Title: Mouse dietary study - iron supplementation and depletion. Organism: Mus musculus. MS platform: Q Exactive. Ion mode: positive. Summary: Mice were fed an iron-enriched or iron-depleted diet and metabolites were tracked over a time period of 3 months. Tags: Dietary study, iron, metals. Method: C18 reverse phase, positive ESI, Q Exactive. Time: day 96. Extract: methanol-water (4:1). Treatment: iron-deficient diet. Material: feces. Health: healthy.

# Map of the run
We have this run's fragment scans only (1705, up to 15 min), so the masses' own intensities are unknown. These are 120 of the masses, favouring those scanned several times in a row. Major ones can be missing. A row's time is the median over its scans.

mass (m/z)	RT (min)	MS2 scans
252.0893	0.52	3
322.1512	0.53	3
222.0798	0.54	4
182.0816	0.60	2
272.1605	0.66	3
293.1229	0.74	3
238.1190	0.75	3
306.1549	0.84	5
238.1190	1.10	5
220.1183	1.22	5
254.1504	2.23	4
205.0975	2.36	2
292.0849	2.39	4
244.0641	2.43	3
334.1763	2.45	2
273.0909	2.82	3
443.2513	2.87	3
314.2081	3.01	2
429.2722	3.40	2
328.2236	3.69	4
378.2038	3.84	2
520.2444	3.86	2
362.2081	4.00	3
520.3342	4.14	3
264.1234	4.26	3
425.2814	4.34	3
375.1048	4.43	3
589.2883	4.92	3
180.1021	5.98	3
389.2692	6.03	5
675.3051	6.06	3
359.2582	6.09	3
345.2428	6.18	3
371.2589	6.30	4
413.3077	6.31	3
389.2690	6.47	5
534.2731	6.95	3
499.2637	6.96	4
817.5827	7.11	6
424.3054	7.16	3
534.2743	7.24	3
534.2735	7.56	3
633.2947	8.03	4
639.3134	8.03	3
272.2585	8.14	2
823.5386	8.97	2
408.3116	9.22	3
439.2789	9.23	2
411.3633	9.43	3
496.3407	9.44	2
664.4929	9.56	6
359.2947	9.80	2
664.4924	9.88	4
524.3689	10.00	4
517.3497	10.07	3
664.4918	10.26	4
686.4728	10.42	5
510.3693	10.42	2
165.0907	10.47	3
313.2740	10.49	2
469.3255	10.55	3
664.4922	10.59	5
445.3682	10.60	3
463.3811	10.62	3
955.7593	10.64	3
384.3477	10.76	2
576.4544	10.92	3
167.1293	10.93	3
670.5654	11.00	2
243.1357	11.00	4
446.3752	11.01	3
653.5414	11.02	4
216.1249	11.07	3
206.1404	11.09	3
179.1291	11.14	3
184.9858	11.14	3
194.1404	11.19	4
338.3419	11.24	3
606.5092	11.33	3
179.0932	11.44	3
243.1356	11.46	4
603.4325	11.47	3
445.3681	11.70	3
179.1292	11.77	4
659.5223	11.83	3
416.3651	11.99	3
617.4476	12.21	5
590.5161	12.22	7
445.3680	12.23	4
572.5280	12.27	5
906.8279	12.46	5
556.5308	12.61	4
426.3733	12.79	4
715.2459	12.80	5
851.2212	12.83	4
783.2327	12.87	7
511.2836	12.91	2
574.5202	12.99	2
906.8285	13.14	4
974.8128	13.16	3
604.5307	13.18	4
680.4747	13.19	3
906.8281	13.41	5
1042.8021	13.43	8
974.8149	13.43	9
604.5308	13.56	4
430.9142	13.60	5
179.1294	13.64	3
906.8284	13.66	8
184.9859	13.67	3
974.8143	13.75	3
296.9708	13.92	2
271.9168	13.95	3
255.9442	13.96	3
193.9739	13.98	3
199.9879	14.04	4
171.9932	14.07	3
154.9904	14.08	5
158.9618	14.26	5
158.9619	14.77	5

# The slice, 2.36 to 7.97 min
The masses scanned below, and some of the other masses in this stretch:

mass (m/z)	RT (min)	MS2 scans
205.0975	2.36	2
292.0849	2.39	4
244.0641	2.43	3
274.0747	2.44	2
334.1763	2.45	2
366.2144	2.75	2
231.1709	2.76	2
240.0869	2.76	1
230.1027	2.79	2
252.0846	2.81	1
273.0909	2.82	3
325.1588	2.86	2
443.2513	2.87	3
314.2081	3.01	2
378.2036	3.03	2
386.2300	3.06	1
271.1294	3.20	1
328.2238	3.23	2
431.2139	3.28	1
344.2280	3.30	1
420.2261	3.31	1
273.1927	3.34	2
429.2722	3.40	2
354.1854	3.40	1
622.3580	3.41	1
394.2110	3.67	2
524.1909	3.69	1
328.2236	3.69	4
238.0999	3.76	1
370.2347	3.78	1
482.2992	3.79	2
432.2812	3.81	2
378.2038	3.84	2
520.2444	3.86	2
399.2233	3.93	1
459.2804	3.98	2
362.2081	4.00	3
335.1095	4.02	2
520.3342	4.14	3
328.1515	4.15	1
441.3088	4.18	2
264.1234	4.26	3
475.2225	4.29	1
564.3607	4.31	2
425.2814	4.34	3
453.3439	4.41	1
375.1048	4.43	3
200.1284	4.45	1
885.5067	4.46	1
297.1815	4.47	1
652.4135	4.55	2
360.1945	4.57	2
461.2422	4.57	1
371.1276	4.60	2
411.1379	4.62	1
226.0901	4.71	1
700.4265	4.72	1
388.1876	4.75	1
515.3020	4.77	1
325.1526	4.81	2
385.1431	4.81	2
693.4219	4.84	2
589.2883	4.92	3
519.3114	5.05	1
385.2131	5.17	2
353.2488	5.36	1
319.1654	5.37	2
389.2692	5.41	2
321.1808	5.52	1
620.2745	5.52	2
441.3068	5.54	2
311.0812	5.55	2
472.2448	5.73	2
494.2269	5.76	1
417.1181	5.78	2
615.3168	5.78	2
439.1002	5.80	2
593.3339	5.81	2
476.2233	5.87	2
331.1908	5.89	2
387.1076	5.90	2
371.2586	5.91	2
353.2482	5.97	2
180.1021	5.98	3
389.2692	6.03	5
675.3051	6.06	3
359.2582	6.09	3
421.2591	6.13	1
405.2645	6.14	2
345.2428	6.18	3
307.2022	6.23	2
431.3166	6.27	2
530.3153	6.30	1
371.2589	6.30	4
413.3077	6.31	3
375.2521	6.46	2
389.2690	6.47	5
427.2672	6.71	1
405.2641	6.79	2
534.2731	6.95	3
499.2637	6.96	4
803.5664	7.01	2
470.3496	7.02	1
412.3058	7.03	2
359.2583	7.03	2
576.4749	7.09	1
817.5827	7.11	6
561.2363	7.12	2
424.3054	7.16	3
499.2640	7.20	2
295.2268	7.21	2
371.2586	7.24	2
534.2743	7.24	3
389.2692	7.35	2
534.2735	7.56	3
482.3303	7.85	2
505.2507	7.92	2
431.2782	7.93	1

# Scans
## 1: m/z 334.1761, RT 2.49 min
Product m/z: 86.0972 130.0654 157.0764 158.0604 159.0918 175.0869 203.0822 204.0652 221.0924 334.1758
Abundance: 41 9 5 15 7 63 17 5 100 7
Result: Likely formula C17H23N3O4 ([M+H]+, ion C17H24N3O4+).
Annotated peaks:
86.0972 C5H12N+
130.0654 C9H8N+
157.0764 C10H9N2+
158.0604 C10H8NO+
159.0918 C10H11N2+
175.0869 C10H11N2O+
203.0822 C11H11N2O2+
204.0652 C11H10NO3+
221.0924 C11H13N2O3+
334.1758 precursor
Possible structures for C17H23N3O4 [M+H]+ (probability):
11% CC(C)CC(N)C(=O)NC(CC1C(=O)Nc2ccccc21)C(=O)O (in silico)
89% not listed

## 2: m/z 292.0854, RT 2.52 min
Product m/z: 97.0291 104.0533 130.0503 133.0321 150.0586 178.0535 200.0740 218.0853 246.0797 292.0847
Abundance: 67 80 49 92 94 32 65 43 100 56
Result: Likely formula C11H17NO6S ([M+H]+, ion C11H18NO6S+).
Annotated peaks:
97.0291 C5H5O2+
104.0533 C4H10NS+
130.0503 C5H8NO3+
133.0321 C5H9O2S+
150.0586 C5H12NO2S+
178.0535 C6H12NO3S+
200.0740 C9H14NO2S+ (C2H4O4 lost)
218.0853 C9H16NO3S+ (C2H2O3 lost)
246.0797 C10H16NO4S+ (CH2O2 lost)
292.0847 precursor
Possible structures for C11H17NO6S [M+H]+ (probability):
10% CSCCC(NC(=O)C(=O)CCCC(=O)O)C(=O)O (in silico)
8% CSCCC(NC(=O)CCCC(=O)C(=O)O)C(=O)O (in silico)
82% not listed

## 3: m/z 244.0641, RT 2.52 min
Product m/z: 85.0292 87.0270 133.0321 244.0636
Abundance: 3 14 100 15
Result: Ion C10H14NO4S+; neutral C10H13NO4S, RDBE 5; structure open.
Annotated peaks:
87.0270 C4H7S+
133.0321 C5H9O2S+
244.0636 precursor

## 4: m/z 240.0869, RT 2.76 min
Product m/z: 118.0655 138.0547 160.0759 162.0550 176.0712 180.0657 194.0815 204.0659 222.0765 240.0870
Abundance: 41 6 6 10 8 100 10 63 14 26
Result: Likely formula C11H13NO5 ([M+H]+, ion C11H14NO5+).
Annotated peaks:
118.0655 C8H8N+
138.0547 C7H8NO2+
160.0759 C10H10NO+ (CH4O4 lost)
162.0550 C9H8NO2+ (C2H6O3 lost)
176.0712 C10H10NO2+ (CH2O2 + H2O lost)
180.0657 C9H10NO3+ (C2H4O2 lost)
194.0815 C10H12NO3+ (CH2O2 lost)
204.0659 C11H10NO3+ (2 H2O lost)
222.0765 C11H12NO4+ (H2O lost)
240.0870 precursor

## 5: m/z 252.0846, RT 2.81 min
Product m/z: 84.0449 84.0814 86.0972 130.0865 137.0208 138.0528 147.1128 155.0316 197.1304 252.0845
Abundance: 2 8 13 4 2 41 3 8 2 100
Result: Ion formula probably C10H15NNaO5+.
Annotated peaks:
84.0449 C4H6NO+
84.0814 C5H10N+
86.0972 C5H12N+
130.0865 C6H12NO2+
137.0208 C5H6NaO3+
138.0528 C5H9NNaO2+
155.0316 C5H8NaO4+ (C5H7NO lost)
252.0845 precursor
Possible structures for C10H15NO5 [M+Na]+ (probability):
18% CC(CC(=O)O)C(=O)N1CCCC1C(=O)O
14% 1-[(3R)-3-carboxybutanoyl]pyrrolidine-2-carboxylic acid, CC(CC(=O)N1CCCC1C(=O)O)C(=O)O
7% 1-(4-carboxybutanoyl)pyrrolidine-2-carboxylic acid, O=C(O)CCCC(=O)N1CCCC1C(=O)O
61% not listed

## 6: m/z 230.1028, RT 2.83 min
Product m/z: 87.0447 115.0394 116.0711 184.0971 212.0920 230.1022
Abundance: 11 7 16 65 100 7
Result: [M+H]+ of C10H15NO5, probably 1-(4-carboxybutanoyl)pyrrolidine-2-carboxylic acid, O=C(O)CCCC(=O)N1CCCC1C(=O)O.
Annotated peaks:
87.0447 C4H7O2+ from *CCCC(=O)O
115.0394 C5H7O3+ from *C(=O)CCCC(=O)O
116.0711 C5H10NO2+ from *N1CCCC1C(=O)O
184.0971 C9H14NO3+ (CH2O2 lost)
212.0920 C10H14NO4+ (H2O lost)
230.1022 precursor
Possible structures for C10H15NO5 [M+H]+ (probability):
72% 1-(4-carboxybutanoyl)pyrrolidine-2-carboxylic acid, O=C(O)CCCC(=O)N1CCCC1C(=O)O
3% 1-[(3R)-3-carboxybutanoyl]pyrrolidine-2-carboxylic acid, CC(CC(=O)N1CCCC1C(=O)O)C(=O)O
25% not listed

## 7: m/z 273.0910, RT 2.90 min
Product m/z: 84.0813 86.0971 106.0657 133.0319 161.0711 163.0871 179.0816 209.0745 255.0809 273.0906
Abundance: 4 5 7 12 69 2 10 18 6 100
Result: Likely formula C11H16N2O4S ([M+H]+, ion C11H17N2O4S+).
Annotated peaks:
84.0813 C5H10N+
86.0971 C5H12N+
106.0657 C7H8N+
133.0319 C5H9O2S+
161.0711 C9H9N2O+
179.0816 C9H11N2O2+ (C2H6O2S lost)
209.0745 C10H13N2OS+ (CH2O2 + H2O lost)
255.0809 C11H15N2O3S+ (H2O lost)
273.0906 precursor

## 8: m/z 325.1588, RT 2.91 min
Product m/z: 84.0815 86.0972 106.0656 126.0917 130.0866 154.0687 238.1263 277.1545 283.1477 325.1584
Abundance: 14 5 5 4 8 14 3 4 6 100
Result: C16H25N2O3S+ fits the precursor's mass; [M+H]+ of C16H24N2O3S. Structure not assigned.
Annotated peaks:
84.0815 C5H10N+
86.0972 C5H12N+
106.0656 C7H8N+
126.0917 C7H12NO+
130.0866 C6H12NO2+
154.0687 C8H12NS+
238.1263 C13H20NOS+ (C3H5NO2 lost)
277.1545 C15H21N2O3+ (CH4S lost)
283.1477 C14H23N2O2S+ (C2H2O lost)
325.1584 precursor

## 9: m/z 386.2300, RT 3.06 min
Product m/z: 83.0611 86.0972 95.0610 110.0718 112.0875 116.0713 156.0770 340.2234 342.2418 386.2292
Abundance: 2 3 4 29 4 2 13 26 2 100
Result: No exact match. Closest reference: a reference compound, CCCCCC(C)NC(Cc1cnc[nH]1)C(=O)O ([M+H]+ 254.1863), shifted by +132.0423 (+C5H8O4). Likely C18H31N3O6, observed as [M+H]+.
Annotated peaks:
83.0611 C4H7N2+
95.0610 C5H7N2+
110.0718 C5H8N3+
112.0875 C5H10N3+
156.0770 C6H10N3O2+
340.2234 C17H30N3O4+ (CH2O2 lost)
386.2292 precursor

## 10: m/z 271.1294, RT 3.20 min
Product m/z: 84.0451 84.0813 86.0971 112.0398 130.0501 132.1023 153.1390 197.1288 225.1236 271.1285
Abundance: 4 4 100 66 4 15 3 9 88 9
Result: Ion formula probably C12H19N2O5+. This spectrum alone may not be enough to confirm it.
Annotated peaks:
84.0451 C4H6NO+
86.0971 C5H12N+
112.0398 C5H6NO2+
132.1023 C6H14NO2+
197.1288 C10H17N2O2+ (C2H2O3 lost)
225.1236 C11H17N2O3+ (CH2O2 lost)
271.1285 precursor

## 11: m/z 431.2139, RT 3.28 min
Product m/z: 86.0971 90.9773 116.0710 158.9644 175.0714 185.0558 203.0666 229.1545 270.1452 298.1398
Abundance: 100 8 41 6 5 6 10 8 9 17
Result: Likely formula C18H30N4O8 ([M+H]+, ion C18H31N4O8+).
Annotated peaks:
86.0971 C5H12N+
116.0710 C5H10NO2+
175.0714 C6H11N2O4+
185.0558 C7H9N2O4+
203.0666 C7H11N2O5+
229.1545 C11H21N2O3+
270.1452 C12H20N3O4+
298.1398 C13H20N3O5+
Possible structures for C18H30N4O8 [M+H]+ (probability):
5% CC(C)CC(NC(=O)C(CO)NC(=O)C(N)CC(=O)O)C(=O)N1CCCC1C(=O)O (in silico)
5% CCC(C)C(NC(=O)C(CO)NC(=O)C(N)CC(=O)O)C(=O)N1CCCC1C(=O)O (in silico)
4% CC(C)CC(NC(=O)C(CC(=O)O)NC(=O)C(N)CO)C(=O)N1CCCC1C(=O)O (in silico)
86% not listed

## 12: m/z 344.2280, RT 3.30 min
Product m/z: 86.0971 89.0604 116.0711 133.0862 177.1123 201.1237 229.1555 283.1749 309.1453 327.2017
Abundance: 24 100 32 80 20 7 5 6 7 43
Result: The ion is C14H34NO8+. Likely class: Organooxygen compounds.
Annotated peaks:
89.0604 C4H9O2+
133.0862 C6H13O3+
177.1123 C8H17O4+
283.1749 C12H27O7+ (C2H7NO lost)
327.2017 C14H31O8+ (NH3 lost)

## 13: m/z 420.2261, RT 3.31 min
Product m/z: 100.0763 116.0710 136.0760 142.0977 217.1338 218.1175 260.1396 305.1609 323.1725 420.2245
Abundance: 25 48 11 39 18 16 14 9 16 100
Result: Likely formula C20H29N5O5 ([M+H]+, ion C20H30N5O5+).
Annotated peaks:
100.0763 C5H10NO+
116.0710 C5H10NO2+
136.0760 C8H10NO+
142.0977 C6H12N3O+
217.1338 C13H17N2O+
218.1175 C13H16NO2+
260.1396 C14H18N3O2+
305.1609 C15H21N4O3+
323.1725 C15H23N4O4+ (C5H7NO lost)
420.2245 precursor
Possible structures for C20H29N5O5 [M+H]+ (probability):
23% NC(N)=NCCCCC(=O)NC(Cc1ccc(O)cc1)C(=O)N1CCCC1C(=O)O (in silico)
77% not listed

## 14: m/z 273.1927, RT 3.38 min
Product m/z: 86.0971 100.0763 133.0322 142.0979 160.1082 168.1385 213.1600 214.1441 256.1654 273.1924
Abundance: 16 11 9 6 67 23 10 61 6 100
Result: Likely formula C12H24N4O3 ([M+H]+, ion C12H25N4O3+).
Annotated peaks:
86.0971 C5H12N+
100.0763 C5H10NO+
142.0979 C6H12N3O+
160.1082 C6H14N3O2+
168.1385 C10H18NO+
213.1600 C11H21N2O2+ (CH4N2O lost)
214.1441 C11H20NO3+ (CH5N3 lost)
256.1654 C12H22N3O3+ (NH3 lost)
273.1924 precursor
Possible structures for C12H24N4O3 [M+H]+ (probability):
18% CCC(C)C(NC(=O)CCCCNC(=N)N)C(=O)O (in silico)
4% CC(C)CC(NC(=O)CCCCNC(=N)N)C(=O)O (in silico)
78% not listed

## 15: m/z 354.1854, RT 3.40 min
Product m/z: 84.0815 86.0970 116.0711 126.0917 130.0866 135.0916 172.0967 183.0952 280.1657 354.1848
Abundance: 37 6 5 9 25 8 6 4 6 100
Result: The ion is C17H28N3O3S+. Likely class: Carboxylic acids and derivatives.
Annotated peaks:
84.0815 C5H10N+
86.0970 C5H12N+
116.0711 C5H10NO2+
126.0917 C7H12NO+
130.0866 C6H12NO2+
135.0916 C8H11N2+
172.0967 C8H14NO3+
183.0952 C9H15N2S+
280.1657 C14H22N3O3+ (C3H6S lost)
354.1848 precursor

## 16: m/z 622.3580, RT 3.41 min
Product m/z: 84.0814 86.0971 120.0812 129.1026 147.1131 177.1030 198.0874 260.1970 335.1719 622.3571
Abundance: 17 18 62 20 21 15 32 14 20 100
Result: Likely formula C29H47N7O8 ([M+H]+, ion C29H48N7O8+).
Annotated peaks:
84.0814 C5H10N+
86.0971 C5H12N+
120.0812 C8H10N+
129.1026 C6H13N2O+
147.1131 C6H15N2O2+
177.1030 C10H13N2O+
198.0874 C8H12N3O3+
260.1970 C12H26N3O3+
622.3571 precursor
Possible structures for C29H47N7O8 [M+H]+ (probability):
11% CC(C)CC(NC(=O)C(Cc1ccccc1)NC(=O)CNC(=O)C(CO)NC(=O)C(C)N)C(=O)NC(CCCCN)C(=O)O (in silico)
89% not listed

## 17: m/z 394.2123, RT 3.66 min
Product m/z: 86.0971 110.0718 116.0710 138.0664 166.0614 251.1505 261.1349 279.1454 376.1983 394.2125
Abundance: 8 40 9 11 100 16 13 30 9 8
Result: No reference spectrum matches. No confident formula. Low-mass fragments fit 138.0664 C6H8N3O+, 116.0710 C5H10NO2+, 110.0718 C5H8N3+, 86.0971 C5H12N+.

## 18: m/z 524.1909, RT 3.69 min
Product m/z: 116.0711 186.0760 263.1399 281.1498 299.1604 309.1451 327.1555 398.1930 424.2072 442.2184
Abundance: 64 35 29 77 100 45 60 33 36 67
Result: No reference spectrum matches. No confident formula. Low-mass fragments fit 116.0711 C5H10NO2+.

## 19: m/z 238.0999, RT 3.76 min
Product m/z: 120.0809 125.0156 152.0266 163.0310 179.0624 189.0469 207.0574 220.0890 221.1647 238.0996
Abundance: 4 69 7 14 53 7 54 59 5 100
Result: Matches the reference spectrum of Ketamine. Formula C13H16ClNO, ion [M+H]+, structure CNC1(c2ccccc2Cl)CCCCC1=O.
Annotated peaks:
125.0156 C7H6Cl+ chlorobenzyl
152.0266 C8H7ClN+ (C5H10O lost)
163.0310 C10H8Cl+ (C3H9NO lost)
179.0624 C11H12Cl+ (C2H5NO lost)
189.0469 C12H10Cl+
207.0574 C12H12ClO+ (CH5N lost)
220.0890 C13H15ClN+ (H2O lost)
238.0996 precursor

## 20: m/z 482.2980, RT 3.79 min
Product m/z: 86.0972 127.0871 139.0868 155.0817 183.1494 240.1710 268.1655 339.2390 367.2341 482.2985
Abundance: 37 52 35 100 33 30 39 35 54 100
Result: Likely formula C23H39N5O6 ([M+H]+, ion C23H40N5O6+).
Annotated peaks:
86.0972 C5H12N+
127.0871 C6H11N2O+
139.0868 C7H11N2O+
155.0817 C7H11N2O2+
183.1494 C10H19N2O+
240.1710 C12H22N3O2+
268.1655 C13H22N3O3+
339.2390 C17H31N4O3+
367.2341 C18H31N4O4+
482.2985 precursor

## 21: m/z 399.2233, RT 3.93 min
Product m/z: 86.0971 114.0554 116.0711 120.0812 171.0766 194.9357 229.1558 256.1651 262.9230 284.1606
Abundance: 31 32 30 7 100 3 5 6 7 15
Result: Likely formula C18H30N4O6 ([M+H]+, ion C18H31N4O6+).
Annotated peaks:
86.0971 C5H12N+
114.0554 C5H8NO2+
116.0711 C5H10NO2+
120.0812 C8H10N+
171.0766 C7H11N2O3+
229.1558 C11H21N2O3+
284.1606 C13H22N3O4+

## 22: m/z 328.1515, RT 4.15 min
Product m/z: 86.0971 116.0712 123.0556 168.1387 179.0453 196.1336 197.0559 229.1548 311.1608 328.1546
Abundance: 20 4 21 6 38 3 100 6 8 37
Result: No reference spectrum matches. Ranked ion formulas (unconfirmed): C14H22N3O6+, score 0.08. Low-mass fragments fit 168.1387 C10H18NO+, 123.0556 C6H7N2O+, 86.0971 C5H12N+.

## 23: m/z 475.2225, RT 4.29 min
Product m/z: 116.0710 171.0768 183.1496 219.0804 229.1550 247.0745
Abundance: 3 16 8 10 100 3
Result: The ion is C20H35N4O7S+.
Annotated peaks:
171.0768 C7H11N2O3+
183.1496 C10H19N2O+
229.1550 C11H21N2O3+

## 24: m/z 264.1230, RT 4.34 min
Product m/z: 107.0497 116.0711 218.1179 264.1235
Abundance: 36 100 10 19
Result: Likely formula C14H17NO4 ([M+H]+, ion C14H18NO4+).
Annotated peaks:
107.0497 C7H7O+
116.0711 C5H10NO2+
218.1179 C13H16NO2+ (CH2O2 lost)
264.1235 precursor
Possible structures for C14H17NO4 [M+H]+ (probability):
21% O=C(O)C1CCCN1C(=O)CCc1ccc(O)cc1 (in silico)
79% not listed

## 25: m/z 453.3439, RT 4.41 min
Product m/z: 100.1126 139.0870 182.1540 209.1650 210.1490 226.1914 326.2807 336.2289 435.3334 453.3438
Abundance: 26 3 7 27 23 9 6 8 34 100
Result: The ion is C24H45N4O4+.
Annotated peaks:
100.1126 C6H14N+
139.0870 C7H11N2O+
182.1540 C11H20NO+
209.1650 C12H21N2O+
210.1490 C12H20NO2+
226.1914 C12H24N3O+
326.2807 C18H36N3O2+
336.2289 C18H30N3O3+
435.3334 C24H43N4O3+ (H2O lost)
453.3438 precursor

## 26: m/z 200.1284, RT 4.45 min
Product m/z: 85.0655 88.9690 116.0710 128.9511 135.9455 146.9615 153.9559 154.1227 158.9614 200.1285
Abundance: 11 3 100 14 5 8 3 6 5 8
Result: Likely formula C10H17NO3 ([M+H]+, ion C10H18NO3+).
Annotated peaks:
85.0655 C5H9O+
116.0710 C5H10NO2+ (C5H8O lost)
154.1227 C9H16NO+ (CH2O2 lost)
200.1285 precursor
Possible structures for C10H17NO3 [M+H]+ (probability):
15% 1-(3-methylbutanoyl)pyrrolidine-2-carboxylic acid, CC(C)CC(=O)N1CCCC1C(=O)O
6% 1-(2-methylbutanoyl)pyrrolidine-2-carboxylic acid, CCC(C)C(=O)N1CCCC1C(=O)O
3% 1-pentanoylpyrrolidine-2-carboxylic acid, CCCCC(=O)N1CCCC1C(=O)O (in silico)
76% not listed

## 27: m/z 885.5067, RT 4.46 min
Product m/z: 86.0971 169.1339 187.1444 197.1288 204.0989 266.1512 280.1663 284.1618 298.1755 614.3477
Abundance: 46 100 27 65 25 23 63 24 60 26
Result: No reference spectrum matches. No confident formula. Low-mass fragments fit 169.1339 C9H17N2O+, 86.0971 C5H12N+.

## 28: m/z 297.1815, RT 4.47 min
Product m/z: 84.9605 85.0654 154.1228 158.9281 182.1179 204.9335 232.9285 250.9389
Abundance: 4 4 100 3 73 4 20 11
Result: Likely formula C15H24N2O4 ([M+H]+, ion C15H25N2O4+).
Annotated peaks:
85.0654 C5H9O+
154.1228 C9H16NO+
182.1179 C10H16NO2+

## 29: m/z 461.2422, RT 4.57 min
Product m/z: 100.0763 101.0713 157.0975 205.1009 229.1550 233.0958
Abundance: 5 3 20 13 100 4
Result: The ion is C20H37N4O6S+.
Annotated peaks:
100.0763 C5H10NO+
157.0975 C7H13N2O2+
229.1550 C11H21N2O3+

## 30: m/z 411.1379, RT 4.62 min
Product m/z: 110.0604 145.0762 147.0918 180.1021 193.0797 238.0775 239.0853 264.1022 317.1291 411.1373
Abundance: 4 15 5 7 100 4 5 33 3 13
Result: C22H23N2O4S+ fits the precursor's mass; [M+H]+ of C22H22N2O4S. Structure not assigned.
Annotated peaks:
110.0604 C6H8NO+
145.0762 C9H9N2+
147.0918 C9H11N2+
180.1021 C10H14NO2+
193.0797 C10H13N2S+
264.1022 C17H14NO2+
411.1373 precursor

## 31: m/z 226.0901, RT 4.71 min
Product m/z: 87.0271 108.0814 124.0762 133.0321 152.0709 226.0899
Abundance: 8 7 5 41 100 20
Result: Best formula C11H15NO2S as [M+H]+; not identified further.
Annotated peaks:
87.0271 C4H7S+
108.0814 C7H10N+
124.0762 C7H10NO+
133.0321 C5H9O2S+ (C6H7N lost)
152.0709 C8H10NO2+ (C3H6S lost)
226.0899 precursor

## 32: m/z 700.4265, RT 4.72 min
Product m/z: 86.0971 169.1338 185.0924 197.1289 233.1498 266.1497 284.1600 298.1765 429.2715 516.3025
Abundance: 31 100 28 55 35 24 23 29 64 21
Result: Ion formula probably C32H58N7O10+.
Annotated peaks:
86.0971 C5H12N+
169.1338 C9H17N2O+
185.0924 C8H13N2O3+
197.1289 C10H17N2O2+
233.1498 C10H21N2O4+
266.1497 C13H20N3O3+
284.1600 C11H20N6O3+•
298.1765 C14H24N3O4+

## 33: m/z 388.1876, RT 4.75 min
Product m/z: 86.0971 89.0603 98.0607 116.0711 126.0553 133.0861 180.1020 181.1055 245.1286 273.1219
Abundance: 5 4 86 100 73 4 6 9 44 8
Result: Likely formula C20H25N3O5 ([M+H]+, ion C20H26N3O5+).
Annotated peaks:
86.0971 C5H12N+
98.0607 C5H8NO+
116.0711 C5H10NO2+
126.0553 C6H8NO2+
180.1020 C10H14NO2+
245.1286 C14H17N2O2+
Possible structures for C20H25N3O5 [M+H]+ (probability):
20% O=CN1CCCC1C(=O)NC(Cc1ccccc1)C(=O)N1CCCC1C(=O)O (in silico)
80% not listed

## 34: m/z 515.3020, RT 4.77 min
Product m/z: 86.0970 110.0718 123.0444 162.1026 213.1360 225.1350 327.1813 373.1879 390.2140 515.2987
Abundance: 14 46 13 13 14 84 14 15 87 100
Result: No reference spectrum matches. No confident formula. Low-mass fragments fit 162.1026 C9H12N3+, 123.0444 C7H7O2+, 110.0718 C5H8N3+, 86.0970 C5H12N+.

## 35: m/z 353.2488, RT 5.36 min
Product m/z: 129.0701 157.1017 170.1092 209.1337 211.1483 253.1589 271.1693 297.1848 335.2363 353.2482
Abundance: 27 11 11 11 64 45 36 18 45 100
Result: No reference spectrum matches. No confident formula. Low-mass fragments fit 157.1017 C12H13+, 129.0701 C10H9+.

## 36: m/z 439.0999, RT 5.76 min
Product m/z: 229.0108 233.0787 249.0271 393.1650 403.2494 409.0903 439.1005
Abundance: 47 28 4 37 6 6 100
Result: [M+Na]+ of C21H20O9; a weak lead is Cleomiscosin C, COc1cc(C2Oc3c(OC)cc4ccc(=O)oc4c3OC2CO)cc(OC)c1O or something close to it.
Annotated peaks:
229.0108 C10H6NaO5+
233.0787 C11H14NaO4+
409.0903 C20H18NaO8+ (CH2O lost)
439.1005 precursor
Possible structures for C21H20O9 [M+Na]+ (probability):
18% Cleomiscosin C, COc1cc(C2Oc3c(OC)cc4ccc(=O)oc4c3OC2CO)cc(OC)c1O
12% Aleuritin, COc1cc(C2Oc3c(OC)cc4oc(=O)ccc4c3OC2CO)cc(OC)c1O
6% Clemiscosin D, COc1cc(C2Oc3c(c(OC)cc4ccc(=O)oc34)OC2CO)cc(OC)c1O
64% not listed

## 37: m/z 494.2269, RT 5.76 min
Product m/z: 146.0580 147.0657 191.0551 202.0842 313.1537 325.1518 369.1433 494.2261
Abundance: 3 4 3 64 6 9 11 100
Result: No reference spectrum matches. Ranked ion formulas (unconfirmed): C25H33N3NaO6+, score 0.18. Low-mass fragments fit 147.0657 C6H11O4+.

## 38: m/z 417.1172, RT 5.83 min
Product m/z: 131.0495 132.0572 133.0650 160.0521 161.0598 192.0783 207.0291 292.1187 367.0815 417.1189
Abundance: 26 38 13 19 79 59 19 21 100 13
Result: Appears at about the same time as scan 36, and together they fit one molecule, C21H20O9, as [M+Na]+ there and [M+H]+ here. [M+H]+ of C21H20O9; a weak lead is Cleomiscosin C, COc1cc(C2Oc3c(OC)cc4ccc(=O)oc4c3OC2CO)cc(OC)c1O or something close to it.
Annotated peaks:
131.0495 C9H7O+
132.0572 C9H8O+•
133.0650 C9H9O+
160.0521 C10H8O2+•
161.0598 C10H9O2+
192.0783 C11H12O3+•
207.0291 C10H7O5+
367.0815 C20H15O7+
417.1189 precursor
Possible structures for C21H20O9 [M+H]+ (probability):
23% Cleomiscosin C, COc1cc(C2Oc3c(OC)cc4ccc(=O)oc4c3OC2CO)cc(OC)c1O
10% Clemiscosin D, COc1cc(C2Oc3c(c(OC)cc4ccc(=O)oc34)OC2CO)cc(OC)c1O
4% Aleuritin, COc1cc(C2Oc3c(OC)cc4oc(=O)ccc4c3OC2CO)cc(OC)c1O
63% not listed

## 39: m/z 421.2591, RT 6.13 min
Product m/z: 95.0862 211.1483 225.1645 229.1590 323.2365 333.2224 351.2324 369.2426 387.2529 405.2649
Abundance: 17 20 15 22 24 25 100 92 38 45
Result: Ion formula probably C24H37O6+. A better scan would help confirm this.

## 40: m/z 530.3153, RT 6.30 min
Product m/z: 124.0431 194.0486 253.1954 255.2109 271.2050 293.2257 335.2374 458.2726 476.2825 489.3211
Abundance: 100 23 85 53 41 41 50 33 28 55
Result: Likely formula C27H47NO7S ([M+H]+, ion C27H48NO7S+).
Annotated peaks:
124.0431 C3H10NO2S+
194.0486 C6H12NO4S+
253.1954 C19H25+
255.2109 C19H27+
335.2374 C24H31O+
458.2726 C27H40NO3S+
476.2825 C27H42NO4S+ (3 H2O lost)

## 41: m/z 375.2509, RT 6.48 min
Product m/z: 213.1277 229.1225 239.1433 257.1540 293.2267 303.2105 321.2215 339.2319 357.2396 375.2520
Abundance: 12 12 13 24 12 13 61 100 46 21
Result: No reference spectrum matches. No confident formula.

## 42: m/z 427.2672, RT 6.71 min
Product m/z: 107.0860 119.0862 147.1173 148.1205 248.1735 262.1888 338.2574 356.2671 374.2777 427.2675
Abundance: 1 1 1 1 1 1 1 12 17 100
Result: Ion formula probably C21H40NaO7+. Another ion of the same compound would help confirm this.

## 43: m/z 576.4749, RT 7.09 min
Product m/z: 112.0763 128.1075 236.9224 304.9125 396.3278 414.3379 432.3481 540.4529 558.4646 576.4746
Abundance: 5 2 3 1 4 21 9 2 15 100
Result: Likely formula C34H61N3O4 ([M+H]+, ion C34H62N3O4+). Likely class: Steroids and steroid derivatives.
Annotated peaks:
112.0763 C6H10NO+
128.1075 C7H14NO+
414.3379 C27H44NO2+
432.3481 C27H46NO3+
540.4529 C34H58N3O2+ (2 H2O lost)
558.4646 C34H60N3O3+ (H2O lost)
576.4746 precursor

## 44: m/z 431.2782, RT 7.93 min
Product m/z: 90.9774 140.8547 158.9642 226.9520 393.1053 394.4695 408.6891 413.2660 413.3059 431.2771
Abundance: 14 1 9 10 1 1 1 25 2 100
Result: [M+Na]+ of C24H40O5; a weak lead is cholic acid, CC(CCC(=O)O)C1CCC2C3C(O)CC4CC(O)CCC4(C)C3CC(O)C12C or something close to it.

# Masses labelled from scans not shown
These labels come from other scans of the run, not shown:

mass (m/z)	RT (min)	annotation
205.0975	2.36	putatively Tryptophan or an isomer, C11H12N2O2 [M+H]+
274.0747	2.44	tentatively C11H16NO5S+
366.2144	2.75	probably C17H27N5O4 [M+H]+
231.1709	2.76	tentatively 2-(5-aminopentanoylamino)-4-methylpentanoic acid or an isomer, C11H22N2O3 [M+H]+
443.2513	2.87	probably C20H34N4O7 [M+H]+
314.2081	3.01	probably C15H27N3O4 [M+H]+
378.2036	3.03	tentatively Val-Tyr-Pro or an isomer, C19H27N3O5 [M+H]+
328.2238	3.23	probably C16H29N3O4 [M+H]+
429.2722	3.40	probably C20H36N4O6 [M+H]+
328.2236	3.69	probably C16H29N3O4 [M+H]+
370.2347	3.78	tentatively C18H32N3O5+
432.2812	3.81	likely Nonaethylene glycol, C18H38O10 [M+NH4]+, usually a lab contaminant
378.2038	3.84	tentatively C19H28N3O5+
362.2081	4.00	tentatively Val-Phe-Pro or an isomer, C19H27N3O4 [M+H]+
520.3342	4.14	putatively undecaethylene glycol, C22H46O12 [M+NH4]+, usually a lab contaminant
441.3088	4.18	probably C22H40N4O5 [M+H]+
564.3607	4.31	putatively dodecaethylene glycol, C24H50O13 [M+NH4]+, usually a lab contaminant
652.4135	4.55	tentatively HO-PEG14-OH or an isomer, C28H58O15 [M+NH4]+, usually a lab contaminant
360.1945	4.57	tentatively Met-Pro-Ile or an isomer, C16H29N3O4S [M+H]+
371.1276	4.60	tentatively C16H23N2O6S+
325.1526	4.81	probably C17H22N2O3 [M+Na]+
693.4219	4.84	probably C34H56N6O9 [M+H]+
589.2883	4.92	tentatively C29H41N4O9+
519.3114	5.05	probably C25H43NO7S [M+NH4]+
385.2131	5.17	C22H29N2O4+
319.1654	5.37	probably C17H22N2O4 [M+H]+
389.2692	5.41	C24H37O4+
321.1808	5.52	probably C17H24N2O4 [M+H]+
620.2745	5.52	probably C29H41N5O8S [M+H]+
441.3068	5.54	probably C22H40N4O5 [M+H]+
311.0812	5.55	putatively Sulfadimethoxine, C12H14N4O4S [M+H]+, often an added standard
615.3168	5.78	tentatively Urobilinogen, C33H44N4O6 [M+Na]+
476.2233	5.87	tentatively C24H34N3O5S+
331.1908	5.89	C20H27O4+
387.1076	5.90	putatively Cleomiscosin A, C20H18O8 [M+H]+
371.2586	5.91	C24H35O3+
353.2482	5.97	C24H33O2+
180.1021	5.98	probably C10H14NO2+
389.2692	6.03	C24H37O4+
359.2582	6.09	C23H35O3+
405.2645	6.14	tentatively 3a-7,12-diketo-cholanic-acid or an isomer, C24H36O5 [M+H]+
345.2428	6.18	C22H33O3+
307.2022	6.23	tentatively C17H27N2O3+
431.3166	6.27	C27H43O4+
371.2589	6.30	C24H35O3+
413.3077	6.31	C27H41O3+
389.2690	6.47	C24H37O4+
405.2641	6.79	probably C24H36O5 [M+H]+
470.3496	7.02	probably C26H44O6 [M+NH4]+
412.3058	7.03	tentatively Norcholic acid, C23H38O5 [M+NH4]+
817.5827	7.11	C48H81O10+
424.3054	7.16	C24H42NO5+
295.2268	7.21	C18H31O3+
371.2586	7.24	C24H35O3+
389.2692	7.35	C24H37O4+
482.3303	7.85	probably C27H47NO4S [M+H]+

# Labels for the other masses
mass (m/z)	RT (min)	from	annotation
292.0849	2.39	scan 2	probably C11H17NO6S [M+H]+
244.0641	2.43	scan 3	C10H14NO4S+
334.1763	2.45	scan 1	probably C17H23N3O4 [M+H]+
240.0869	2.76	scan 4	probably C11H13NO5 [M+H]+
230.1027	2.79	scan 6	likely 1-(4-carboxybutanoyl)pyrrolidine-2-carboxylic acid, C10H15NO5 [M+H]+
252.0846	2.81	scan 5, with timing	probably [M+Na]+ of the molecule that gives 230.1027 (C10H15NO5)
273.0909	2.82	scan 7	probably C11H16N2O4S [M+H]+
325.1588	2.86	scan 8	probably C16H24N2O3S [M+H]+
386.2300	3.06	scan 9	probably C18H31N3O6 [M+H]+
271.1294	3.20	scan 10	tentatively C12H19N2O5+
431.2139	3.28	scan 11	probably C18H30N4O8 [M+H]+
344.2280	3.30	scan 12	C14H34NO8+
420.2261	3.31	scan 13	probably C20H29N5O5 [M+H]+
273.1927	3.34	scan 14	probably C12H24N4O3 [M+H]+
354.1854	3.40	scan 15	C17H28N3O3S+
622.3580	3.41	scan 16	probably C29H47N7O8 [M+H]+
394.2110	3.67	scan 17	unlabelled
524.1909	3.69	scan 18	unlabelled
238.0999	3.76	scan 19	putatively Ketamine, C13H16ClNO [M+H]+
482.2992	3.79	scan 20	probably C23H39N5O6 [M+H]+
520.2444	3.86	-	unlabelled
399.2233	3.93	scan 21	probably C18H30N4O6 [M+H]+
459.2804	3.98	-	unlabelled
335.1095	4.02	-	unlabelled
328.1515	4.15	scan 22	unlabelled
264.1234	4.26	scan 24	probably C14H17NO4 [M+H]+
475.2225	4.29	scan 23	C20H35N4O7S+
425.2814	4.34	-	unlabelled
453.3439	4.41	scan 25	C24H45N4O4+
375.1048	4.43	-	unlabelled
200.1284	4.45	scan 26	probably C10H17NO3 [M+H]+
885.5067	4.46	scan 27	unlabelled
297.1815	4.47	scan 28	probably C15H24N2O4 [M+H]+
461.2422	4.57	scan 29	C20H37N4O6S+
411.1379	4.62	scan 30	probably C22H22N2O4S [M+H]+
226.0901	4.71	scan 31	probably C11H15NO2S [M+H]+
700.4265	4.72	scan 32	tentatively C32H58N7O10+
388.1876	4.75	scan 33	probably C20H25N3O5 [M+H]+
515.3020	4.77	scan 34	unlabelled
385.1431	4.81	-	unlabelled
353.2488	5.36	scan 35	unlabelled
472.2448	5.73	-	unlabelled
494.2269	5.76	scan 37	unlabelled
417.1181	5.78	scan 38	tentatively Cleomiscosin C or an isomer, C21H20O9 [M+H]+
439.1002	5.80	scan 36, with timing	probably [M+Na]+ of the molecule that gives 417.1181 (tentatively Cleomiscosin C or an isomer)
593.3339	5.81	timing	probably [M+H]+ of the molecule that gives 615.3168 (tentatively Urobilinogen)
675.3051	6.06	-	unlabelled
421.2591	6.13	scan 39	tentatively C24H37O6+
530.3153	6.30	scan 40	probably C27H47NO7S [M+H]+
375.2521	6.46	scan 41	unlabelled
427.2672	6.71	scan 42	tentatively C21H40NaO7+
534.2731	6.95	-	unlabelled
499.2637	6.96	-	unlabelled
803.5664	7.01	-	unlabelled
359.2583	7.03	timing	probably [M+H-2H2O]+ of the molecule that gives 412.3058 (tentatively Norcholic acid)
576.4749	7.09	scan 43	probably C34H61N3O4 [M+H]+
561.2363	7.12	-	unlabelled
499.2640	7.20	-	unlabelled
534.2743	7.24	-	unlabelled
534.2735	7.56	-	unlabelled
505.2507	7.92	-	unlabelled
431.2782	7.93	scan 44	tentatively cholic acid or an isomer, C24H40O5 [M+Na]+

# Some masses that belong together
- At 2.79 min, 2 masses probably come from one molecule, likely 1-(4-carboxybutanoyl)pyrrolidine-2-carboxylic acid (C10H15NO5): 230.1027 [M+H]+ and 252.0846 [M+Na]+.
- At 5.78 min, 2 masses probably come from one molecule, tentatively Cleomiscosin C or an isomer (C21H20O9): 417.1181 [M+H]+ and 439.1002 [M+Na]+.
- At 5.78 min, 2 masses probably come from one molecule, tentatively Urobilinogen (C33H44N4O6): 615.3168 [M+Na]+ and 593.3339 [M+H]+.
- At 7.03 min, 2 masses probably come from one molecule, tentatively Norcholic acid (C23H38O5): 412.3058 [M+NH4]+ and 359.2583 [M+H-2H2O]+.